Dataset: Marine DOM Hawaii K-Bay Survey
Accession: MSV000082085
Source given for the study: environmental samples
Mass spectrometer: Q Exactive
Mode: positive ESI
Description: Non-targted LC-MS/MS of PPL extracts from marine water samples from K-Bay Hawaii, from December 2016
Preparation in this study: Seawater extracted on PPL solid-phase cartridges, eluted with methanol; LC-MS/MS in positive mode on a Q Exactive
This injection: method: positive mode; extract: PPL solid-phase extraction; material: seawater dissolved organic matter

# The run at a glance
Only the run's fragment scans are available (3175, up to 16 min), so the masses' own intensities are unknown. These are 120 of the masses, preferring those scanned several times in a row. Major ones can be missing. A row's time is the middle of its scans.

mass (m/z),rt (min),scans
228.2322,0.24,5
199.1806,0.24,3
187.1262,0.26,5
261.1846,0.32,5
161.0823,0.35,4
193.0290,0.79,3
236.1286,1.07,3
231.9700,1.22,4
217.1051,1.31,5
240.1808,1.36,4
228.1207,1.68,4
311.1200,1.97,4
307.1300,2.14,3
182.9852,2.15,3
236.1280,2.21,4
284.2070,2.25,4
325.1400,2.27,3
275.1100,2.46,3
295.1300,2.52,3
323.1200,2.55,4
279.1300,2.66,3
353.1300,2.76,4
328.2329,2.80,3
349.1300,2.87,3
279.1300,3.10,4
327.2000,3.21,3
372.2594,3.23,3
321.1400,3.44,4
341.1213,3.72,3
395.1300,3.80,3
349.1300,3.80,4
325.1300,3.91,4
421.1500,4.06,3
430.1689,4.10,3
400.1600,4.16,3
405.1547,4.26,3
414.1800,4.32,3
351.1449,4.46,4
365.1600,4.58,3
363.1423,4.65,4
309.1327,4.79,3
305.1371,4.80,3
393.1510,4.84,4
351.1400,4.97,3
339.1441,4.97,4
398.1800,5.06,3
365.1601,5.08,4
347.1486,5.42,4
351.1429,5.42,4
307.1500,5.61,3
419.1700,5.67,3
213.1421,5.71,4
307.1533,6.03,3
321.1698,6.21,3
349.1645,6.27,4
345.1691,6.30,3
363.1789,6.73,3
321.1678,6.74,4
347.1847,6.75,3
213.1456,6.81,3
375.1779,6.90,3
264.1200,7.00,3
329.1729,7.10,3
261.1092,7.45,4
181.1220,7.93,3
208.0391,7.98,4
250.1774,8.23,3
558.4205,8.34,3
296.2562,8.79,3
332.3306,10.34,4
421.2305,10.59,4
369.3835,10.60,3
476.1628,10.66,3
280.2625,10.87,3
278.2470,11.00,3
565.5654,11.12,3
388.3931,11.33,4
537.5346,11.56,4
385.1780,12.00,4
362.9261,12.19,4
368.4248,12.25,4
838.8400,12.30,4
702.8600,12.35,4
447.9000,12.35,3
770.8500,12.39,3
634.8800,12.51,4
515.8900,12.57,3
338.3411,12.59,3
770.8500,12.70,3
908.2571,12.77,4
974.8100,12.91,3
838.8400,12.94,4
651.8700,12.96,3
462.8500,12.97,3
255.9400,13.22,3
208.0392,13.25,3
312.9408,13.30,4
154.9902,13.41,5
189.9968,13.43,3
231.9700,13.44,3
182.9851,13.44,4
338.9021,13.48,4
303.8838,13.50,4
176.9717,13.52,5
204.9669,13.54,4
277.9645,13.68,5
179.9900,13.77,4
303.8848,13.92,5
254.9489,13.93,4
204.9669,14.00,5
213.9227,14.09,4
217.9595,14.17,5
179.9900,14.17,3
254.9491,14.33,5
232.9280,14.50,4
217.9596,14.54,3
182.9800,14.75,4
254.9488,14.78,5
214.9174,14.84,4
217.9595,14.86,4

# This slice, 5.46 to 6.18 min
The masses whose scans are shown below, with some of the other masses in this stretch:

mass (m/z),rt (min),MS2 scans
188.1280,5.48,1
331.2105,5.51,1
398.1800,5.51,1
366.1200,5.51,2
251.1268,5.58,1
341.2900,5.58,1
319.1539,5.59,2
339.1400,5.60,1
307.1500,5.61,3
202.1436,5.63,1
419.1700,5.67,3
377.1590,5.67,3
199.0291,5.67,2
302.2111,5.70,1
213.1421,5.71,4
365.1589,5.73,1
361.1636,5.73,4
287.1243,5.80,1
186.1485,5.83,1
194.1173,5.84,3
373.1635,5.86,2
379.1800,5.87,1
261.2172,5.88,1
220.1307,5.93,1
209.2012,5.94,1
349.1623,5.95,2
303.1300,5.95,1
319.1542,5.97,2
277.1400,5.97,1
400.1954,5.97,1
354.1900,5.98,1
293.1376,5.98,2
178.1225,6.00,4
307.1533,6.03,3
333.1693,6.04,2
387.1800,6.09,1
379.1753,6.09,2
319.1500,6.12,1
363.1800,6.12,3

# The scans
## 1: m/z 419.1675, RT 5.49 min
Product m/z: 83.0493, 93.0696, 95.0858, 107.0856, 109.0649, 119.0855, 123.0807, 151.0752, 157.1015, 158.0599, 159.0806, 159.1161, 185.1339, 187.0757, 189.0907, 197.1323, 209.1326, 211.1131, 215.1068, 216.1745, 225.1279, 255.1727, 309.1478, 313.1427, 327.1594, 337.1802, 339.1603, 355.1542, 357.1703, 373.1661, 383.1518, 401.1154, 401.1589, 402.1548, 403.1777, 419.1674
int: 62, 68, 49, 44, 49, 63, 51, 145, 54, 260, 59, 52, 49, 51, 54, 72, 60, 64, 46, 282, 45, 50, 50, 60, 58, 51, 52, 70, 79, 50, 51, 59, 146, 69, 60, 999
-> Ion formula probably C22H27O8+. This scan alone may not settle the call.
Peak formulas, by exact mass:
  419.1674: C22H27O8+ precursor
  401.1589: C22H25O7+ (H2O lost)
  373.1661: C21H25O6+ (CH2O2 lost)
  357.1703: C21H25O5+ (CH2O3 lost)
  355.1542: C21H23O5+ (CH2O2 + H2O lost)
  339.1603: C21H23O4+ (CH4O4 lost)
  327.1594: C20H23O4+ (C2H4O4 lost)
  313.1427: C19H21O4+
  309.1478: C20H21O3+
  225.1279: C16H17O+
  215.1068: C14H15O2+
  211.1131: C15H15O+
  209.1326: C16H17+
  197.1323: C15H17+
  189.0907: C12H13O2+
  187.0757: C12H11O2+
  159.1161: C12H15+
  159.0806: C11H11O+
  157.1015: C12H13+
  151.0752: C9H11O2+
  123.0807: C8H11O+
  119.0855: C9H11+
  109.0649: C7H9O+
  107.0856: C8H11+
  95.0858: C7H11+
  93.0696: C7H9+
  83.0493: C5H7O+

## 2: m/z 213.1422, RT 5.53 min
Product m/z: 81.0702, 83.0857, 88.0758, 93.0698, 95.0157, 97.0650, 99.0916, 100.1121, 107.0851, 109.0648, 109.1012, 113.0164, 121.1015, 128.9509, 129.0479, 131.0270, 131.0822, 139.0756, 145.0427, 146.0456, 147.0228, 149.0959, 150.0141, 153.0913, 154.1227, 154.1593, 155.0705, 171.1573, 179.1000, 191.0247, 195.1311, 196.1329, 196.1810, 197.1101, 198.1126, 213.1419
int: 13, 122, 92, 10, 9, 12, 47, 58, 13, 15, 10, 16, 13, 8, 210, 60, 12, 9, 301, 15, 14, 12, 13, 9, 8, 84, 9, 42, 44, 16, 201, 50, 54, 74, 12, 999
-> Precursor loses H2O to 195.1311. By mass alone: 154.1593 C10H20N+, 100.1121 C6H14N+, 99.0916 C5H11N2+, 83.0857 C6H11+. No formula scored well. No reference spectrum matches.

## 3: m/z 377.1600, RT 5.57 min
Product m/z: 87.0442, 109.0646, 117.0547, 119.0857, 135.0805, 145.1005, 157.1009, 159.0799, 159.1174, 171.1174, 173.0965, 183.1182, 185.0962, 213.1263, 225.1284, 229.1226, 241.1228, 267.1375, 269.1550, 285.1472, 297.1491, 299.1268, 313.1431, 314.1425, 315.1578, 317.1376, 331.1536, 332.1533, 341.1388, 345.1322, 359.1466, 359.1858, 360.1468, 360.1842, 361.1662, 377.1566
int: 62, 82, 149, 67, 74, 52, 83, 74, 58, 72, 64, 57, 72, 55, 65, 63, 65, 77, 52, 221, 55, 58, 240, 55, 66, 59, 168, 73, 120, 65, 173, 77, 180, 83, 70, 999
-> Precursor loses 2 H2O to 341.1388, CH2O2 to 331.1536, CH2O2 + H2O to 313.1431. By mass alone: 171.1174 C13H15+, 159.1174 C12H15+, 157.1009 C12H13+, 145.1005 C11H13+, 119.0857 C9H11+, 117.0547 C5H9O3+, 87.0442 C4H7O2+. No formula scored well. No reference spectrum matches.

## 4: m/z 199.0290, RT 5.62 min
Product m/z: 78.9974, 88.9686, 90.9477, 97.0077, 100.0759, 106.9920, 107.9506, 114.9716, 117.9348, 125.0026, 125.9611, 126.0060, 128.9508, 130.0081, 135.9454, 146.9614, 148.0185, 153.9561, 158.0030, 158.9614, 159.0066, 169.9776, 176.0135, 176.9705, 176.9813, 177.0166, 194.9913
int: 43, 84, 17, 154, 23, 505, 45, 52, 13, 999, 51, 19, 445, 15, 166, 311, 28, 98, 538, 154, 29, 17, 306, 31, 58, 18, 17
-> Likely inorganic or metal-containing ion. This scan alone may not settle the call.

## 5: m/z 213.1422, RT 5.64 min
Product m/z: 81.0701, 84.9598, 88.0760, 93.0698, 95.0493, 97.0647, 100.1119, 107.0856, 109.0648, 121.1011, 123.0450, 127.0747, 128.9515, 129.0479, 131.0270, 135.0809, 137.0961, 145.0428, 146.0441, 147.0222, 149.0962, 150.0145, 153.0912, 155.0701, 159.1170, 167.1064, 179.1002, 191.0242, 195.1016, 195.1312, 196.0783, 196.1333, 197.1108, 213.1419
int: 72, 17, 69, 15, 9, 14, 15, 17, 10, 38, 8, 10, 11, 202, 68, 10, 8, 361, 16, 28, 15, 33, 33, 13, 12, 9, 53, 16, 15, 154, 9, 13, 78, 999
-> Precursor loses H2O to 195.1312. By mass alone: 121.1011 C9H13+, 81.0701 C6H9+. No formula scored well. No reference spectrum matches.

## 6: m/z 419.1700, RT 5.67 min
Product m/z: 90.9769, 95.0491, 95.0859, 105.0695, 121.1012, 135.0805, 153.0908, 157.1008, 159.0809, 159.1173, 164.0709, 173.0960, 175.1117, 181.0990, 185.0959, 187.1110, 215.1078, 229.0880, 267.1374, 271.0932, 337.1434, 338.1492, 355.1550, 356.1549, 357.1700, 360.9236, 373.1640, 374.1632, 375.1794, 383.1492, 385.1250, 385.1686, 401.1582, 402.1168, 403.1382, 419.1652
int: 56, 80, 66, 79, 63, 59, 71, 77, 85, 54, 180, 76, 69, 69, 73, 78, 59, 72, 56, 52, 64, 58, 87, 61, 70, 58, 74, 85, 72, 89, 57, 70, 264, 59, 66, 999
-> Precursor loses 2 H2O to 383.1492, CO2 to 375.1794, CH2O2 to 373.1640, CH2O2 + H2O to 355.1550. By mass alone: 159.1173 C12H15+, 157.1008 C12H13+, 121.1012 C9H13+, 105.0695 C8H9+, 95.0859 C7H11+. Candidate ion formulas, none certain: C16H33Cl2N2O6+, score 0.09. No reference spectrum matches.

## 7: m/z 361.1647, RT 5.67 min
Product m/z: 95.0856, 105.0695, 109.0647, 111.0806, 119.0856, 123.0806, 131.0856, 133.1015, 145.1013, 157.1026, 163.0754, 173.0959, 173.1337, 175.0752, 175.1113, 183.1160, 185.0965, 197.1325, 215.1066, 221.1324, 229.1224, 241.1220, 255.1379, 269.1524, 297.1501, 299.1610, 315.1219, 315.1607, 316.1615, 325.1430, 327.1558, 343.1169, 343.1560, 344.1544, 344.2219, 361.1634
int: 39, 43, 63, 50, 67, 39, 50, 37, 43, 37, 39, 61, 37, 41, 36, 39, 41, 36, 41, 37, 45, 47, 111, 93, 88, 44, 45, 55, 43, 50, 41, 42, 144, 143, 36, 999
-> [M+H]+ of C20H24O6; best candidate, uncertain: Triptolide, CC(C)C12OC1C1OC13C1(C)CCC4=C(COC4=O)C1CC1OC13C2O.
Peak formulas, by exact mass:
  361.1634: C20H25O6+ precursor
  343.1560: C20H23O5+ (H2O lost)
  325.1430: C20H21O4+ (2 H2O lost)
  315.1607: C19H23O4+ (CH2O2 lost)
  315.1219: C18H19O5+ (C2H6O lost)
  297.1501: C19H21O3+ (CH2O2 + H2O lost)
  269.1524: C18H21O2+ (C2H4O4 lost)
  255.1379: C17H19O2+
  241.1220: C16H17O2+
  229.1224: C15H17O2+
  221.1324: C17H17+
  215.1066: C14H15O2+
  197.1325: C15H17+
  185.0965: C13H13O+
  183.1160: C14H15+
  175.1113: C12H15O+
  175.0752: C11H11O2+
  173.0959: C12H13O+
  163.0754: C10H11O2+
  145.1013: C11H13+
  133.1015: C10H13+
  131.0856: C10H11+
  123.0806: C8H11O+
  119.0856: C9H11+
  111.0806: C7H11O+
  109.0647: C7H9O+
  105.0695: C8H9+
  95.0856: C7H11+
Candidates for C20H24O6 [M+H]+, with the chance of each:
  Triptolide, CC(C)C12OC1C1OC13C1(C)CCC4=C(COC4=O)C1CC1OC13C2O 61%
  bipinnapterolide B, C=C(C)C1CCC2C(=O)OC3C2OC2(OC1C(=O)C1(C)OC12)C3C(=C)C 5%
  C=C(C)C1CCC23OC2C(CC2(C)OC2C(=O)C=C(C)C(=O)C1)OC3=O (in silico) 4%
  something else 30%

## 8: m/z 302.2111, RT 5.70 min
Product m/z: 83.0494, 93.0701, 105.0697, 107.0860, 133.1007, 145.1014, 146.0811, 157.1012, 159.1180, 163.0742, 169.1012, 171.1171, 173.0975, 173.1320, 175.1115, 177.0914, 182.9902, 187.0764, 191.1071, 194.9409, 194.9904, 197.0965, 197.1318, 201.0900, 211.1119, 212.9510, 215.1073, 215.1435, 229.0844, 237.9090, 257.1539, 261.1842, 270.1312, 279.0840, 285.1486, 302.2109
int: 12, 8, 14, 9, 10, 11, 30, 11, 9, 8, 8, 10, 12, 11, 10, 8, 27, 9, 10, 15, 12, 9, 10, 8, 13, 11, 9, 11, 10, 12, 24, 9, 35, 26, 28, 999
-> Precursor loses C2H7N to 257.1539. By mass alone: 173.1320 C13H17+, 171.1171 C13H15+, 169.1012 C13H13+, 157.1012 C12H13+, 145.1014 C11H13+, 133.1007 C10H13+, 107.0860 C8H11+, 105.0697 C8H9+, 93.0701 C7H9+, 83.0494 C5H7O+. No formula scored well. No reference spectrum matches.

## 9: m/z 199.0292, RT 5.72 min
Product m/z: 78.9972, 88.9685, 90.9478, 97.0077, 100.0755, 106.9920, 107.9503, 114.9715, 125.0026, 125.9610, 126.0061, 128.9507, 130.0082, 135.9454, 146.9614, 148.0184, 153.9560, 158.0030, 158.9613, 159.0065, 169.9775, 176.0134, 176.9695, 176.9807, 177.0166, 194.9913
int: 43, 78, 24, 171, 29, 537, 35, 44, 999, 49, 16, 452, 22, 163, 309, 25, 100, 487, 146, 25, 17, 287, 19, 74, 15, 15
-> Likely inorganic or metal-containing ion. This scan alone may not settle the call.

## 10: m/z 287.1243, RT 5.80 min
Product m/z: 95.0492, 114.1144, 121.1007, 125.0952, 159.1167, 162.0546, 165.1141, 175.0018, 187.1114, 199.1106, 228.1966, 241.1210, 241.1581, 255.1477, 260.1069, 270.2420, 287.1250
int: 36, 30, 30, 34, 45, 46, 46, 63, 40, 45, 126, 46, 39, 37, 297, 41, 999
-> By mass alone: 159.1167 C12H15+, 121.1007 C9H13+. No formula scored well. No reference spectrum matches.

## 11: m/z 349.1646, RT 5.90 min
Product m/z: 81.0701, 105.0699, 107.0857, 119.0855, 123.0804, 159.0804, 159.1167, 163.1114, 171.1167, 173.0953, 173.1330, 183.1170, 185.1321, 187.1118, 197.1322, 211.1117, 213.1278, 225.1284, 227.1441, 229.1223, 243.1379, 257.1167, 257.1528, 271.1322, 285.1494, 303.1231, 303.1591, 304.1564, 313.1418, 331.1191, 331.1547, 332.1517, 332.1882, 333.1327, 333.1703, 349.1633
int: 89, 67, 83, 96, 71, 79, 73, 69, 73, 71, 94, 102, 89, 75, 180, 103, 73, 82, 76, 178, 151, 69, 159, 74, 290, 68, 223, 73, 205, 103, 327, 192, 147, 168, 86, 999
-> Likely formula C19H24O6 ([M+H]+, ion C19H25O6+).
Peak formulas, by exact mass:
  349.1633: C19H25O6+ precursor
  333.1327: C18H21O6+ (CH4 lost)
  331.1547: C19H23O5+ (H2O lost)
  313.1418: C19H21O4+ (2 H2O lost)
  303.1591: C18H23O4+ (CH2O2 lost)
  303.1231: C17H19O5+ (C2H6O lost)
  285.1494: C18H21O3+ (CH2O2 + H2O lost)
  271.1322: C17H19O3+ (C2H6O3 lost)
  257.1528: C17H21O2+ (C2H4O4 lost)
  257.1167: C16H17O3+ (C3H8O3 lost)
  243.1379: C16H19O2+
  229.1223: C15H17O2+
  227.1441: C16H19O+
  225.1284: C16H17O+
  213.1278: C15H17O+
  211.1117: C15H15O+
  197.1322: C15H17+
  187.1118: C13H15O+
  185.1321: C14H17+
  183.1170: C14H15+
  173.1330: C13H17+
  173.0953: C12H13O+
  171.1167: C13H15+
  163.1114: C11H15O+
  159.1167: C12H15+
  159.0804: C11H11O+
  123.0804: C8H11O+
  119.0855: C9H11+
  107.0857: C8H11+
  105.0699: C8H9+
  81.0701: C6H9+

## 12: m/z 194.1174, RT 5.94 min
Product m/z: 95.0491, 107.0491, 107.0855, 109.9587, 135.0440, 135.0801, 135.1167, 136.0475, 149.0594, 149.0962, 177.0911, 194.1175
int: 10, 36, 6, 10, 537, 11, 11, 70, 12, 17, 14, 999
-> The ion is C11H16NO2+.
Peak formulas, by exact mass:
  194.1175: C11H16NO2+ precursor
  135.0440: C8H7O2+ (C3H9N lost)
  107.0491: C7H7O+ (C4H9NO lost)

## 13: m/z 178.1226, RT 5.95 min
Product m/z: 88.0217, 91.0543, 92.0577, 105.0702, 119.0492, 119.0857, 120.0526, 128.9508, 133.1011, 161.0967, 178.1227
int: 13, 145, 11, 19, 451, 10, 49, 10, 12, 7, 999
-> The ion is C11H16NO+.
Peak formulas, by exact mass:
  178.1227: C11H16NO+ precursor
  119.0492: C8H7O+ (C3H9N lost)
  105.0702: C8H9+ (C3H7NO lost)
  91.0543: C7H7+ (C4H9NO lost)

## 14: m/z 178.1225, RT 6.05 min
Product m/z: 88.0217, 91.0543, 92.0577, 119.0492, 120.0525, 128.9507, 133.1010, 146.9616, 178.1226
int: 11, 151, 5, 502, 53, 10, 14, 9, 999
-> The ion is C11H16NO+.
Peak formulas, by exact mass:
  178.1226: C11H16NO+ precursor
  119.0492: C8H7O+ (C3H9N lost)
  91.0543: C7H7+ (C4H9NO lost)

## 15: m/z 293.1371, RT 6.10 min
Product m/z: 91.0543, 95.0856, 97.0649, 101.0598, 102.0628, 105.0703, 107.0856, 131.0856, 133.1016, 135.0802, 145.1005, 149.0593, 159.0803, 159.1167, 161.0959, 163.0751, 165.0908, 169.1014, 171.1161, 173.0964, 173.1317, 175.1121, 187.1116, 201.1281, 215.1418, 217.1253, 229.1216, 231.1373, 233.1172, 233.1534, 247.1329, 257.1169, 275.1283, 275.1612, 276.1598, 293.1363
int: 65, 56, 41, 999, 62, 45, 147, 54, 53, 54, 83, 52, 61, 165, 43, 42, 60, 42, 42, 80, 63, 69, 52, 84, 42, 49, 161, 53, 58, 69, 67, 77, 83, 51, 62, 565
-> The ion is C16H21O5+.
Peak formulas, by exact mass:
  293.1363: C16H21O5+ precursor
  275.1283: C16H19O4+ (H2O lost)
  257.1169: C16H17O3+ (2 H2O lost)
  247.1329: C15H19O3+ (CH2O2 lost)
  233.1172: C14H17O3+ (C2H4O2 lost)
  231.1373: C15H19O2+ (CH2O3 lost)
  229.1216: C15H17O2+ (CH2O2 + H2O lost)
  215.1418: C15H19O+ (CH2O4 lost)
  201.1281: C14H17O+ (C2H4O4 lost)
  187.1116: C13H15O+
  175.1121: C12H15O+
  173.1317: C13H17+
  173.0964: C12H13O+
  171.1161: C13H15+
  169.1014: C13H13+
  165.0908: C10H13O2+
  163.0751: C10H11O2+
  161.0959: C11H13O+
  159.1167: C12H15+
  159.0803: C11H11O+
  149.0593: C9H9O2+
  145.1005: C11H13+
  135.0802: C9H11O+
  133.1016: C10H13+
  131.0856: C10H11+
  107.0856: C8H11+
  105.0703: C8H9+
  101.0598: C5H9O2+
  97.0649: C6H9O+
  95.0856: C7H11+
  91.0543: C7H7+

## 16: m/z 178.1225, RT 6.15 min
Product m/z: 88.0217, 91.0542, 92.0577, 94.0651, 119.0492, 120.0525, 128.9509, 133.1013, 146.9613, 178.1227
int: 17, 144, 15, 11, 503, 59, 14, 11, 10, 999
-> The ion is C11H16NO+.
Peak formulas, by exact mass:
  178.1227: C11H16NO+ precursor
  119.0492: C8H7O+ (C3H9N lost)
  91.0542: C7H7+ (C4H9NO lost)

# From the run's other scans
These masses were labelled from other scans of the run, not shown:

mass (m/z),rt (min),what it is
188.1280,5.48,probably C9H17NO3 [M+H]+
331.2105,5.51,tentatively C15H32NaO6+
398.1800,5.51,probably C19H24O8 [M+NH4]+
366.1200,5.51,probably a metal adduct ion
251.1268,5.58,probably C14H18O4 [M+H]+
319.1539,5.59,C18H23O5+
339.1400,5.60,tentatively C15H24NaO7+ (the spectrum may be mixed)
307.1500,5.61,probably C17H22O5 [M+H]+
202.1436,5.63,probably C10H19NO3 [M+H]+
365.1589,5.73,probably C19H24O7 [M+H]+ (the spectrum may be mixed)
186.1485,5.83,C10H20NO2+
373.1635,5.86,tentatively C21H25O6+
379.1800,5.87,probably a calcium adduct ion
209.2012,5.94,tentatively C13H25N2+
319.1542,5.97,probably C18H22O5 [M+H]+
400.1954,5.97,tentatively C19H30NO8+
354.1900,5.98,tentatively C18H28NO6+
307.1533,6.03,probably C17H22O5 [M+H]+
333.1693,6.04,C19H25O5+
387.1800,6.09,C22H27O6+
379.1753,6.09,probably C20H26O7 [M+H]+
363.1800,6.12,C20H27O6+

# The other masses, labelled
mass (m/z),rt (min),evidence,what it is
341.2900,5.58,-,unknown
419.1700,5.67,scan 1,tentatively C22H27O8+
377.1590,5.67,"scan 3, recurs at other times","unknown (perhaps background, or a peak's tail)"
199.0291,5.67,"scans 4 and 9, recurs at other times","probably an inorganic or metal-containing ion (perhaps background, or a peak's tail)"
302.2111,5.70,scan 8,unknown
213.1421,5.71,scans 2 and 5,unknown
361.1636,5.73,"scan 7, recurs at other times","tentatively Triptolide, C20H24O6 [M+H]+ (perhaps background, or a peak's tail)"
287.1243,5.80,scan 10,unknown
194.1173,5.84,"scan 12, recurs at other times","C11H16NO2+ (perhaps background, or a peak's tail)"
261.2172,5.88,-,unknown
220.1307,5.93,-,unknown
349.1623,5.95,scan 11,probably C19H24O6 [M+H]+
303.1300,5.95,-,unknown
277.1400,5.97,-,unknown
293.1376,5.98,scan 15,C16H21O5+
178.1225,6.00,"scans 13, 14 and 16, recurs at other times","C11H16NO+ (perhaps background, or a peak's tail)"
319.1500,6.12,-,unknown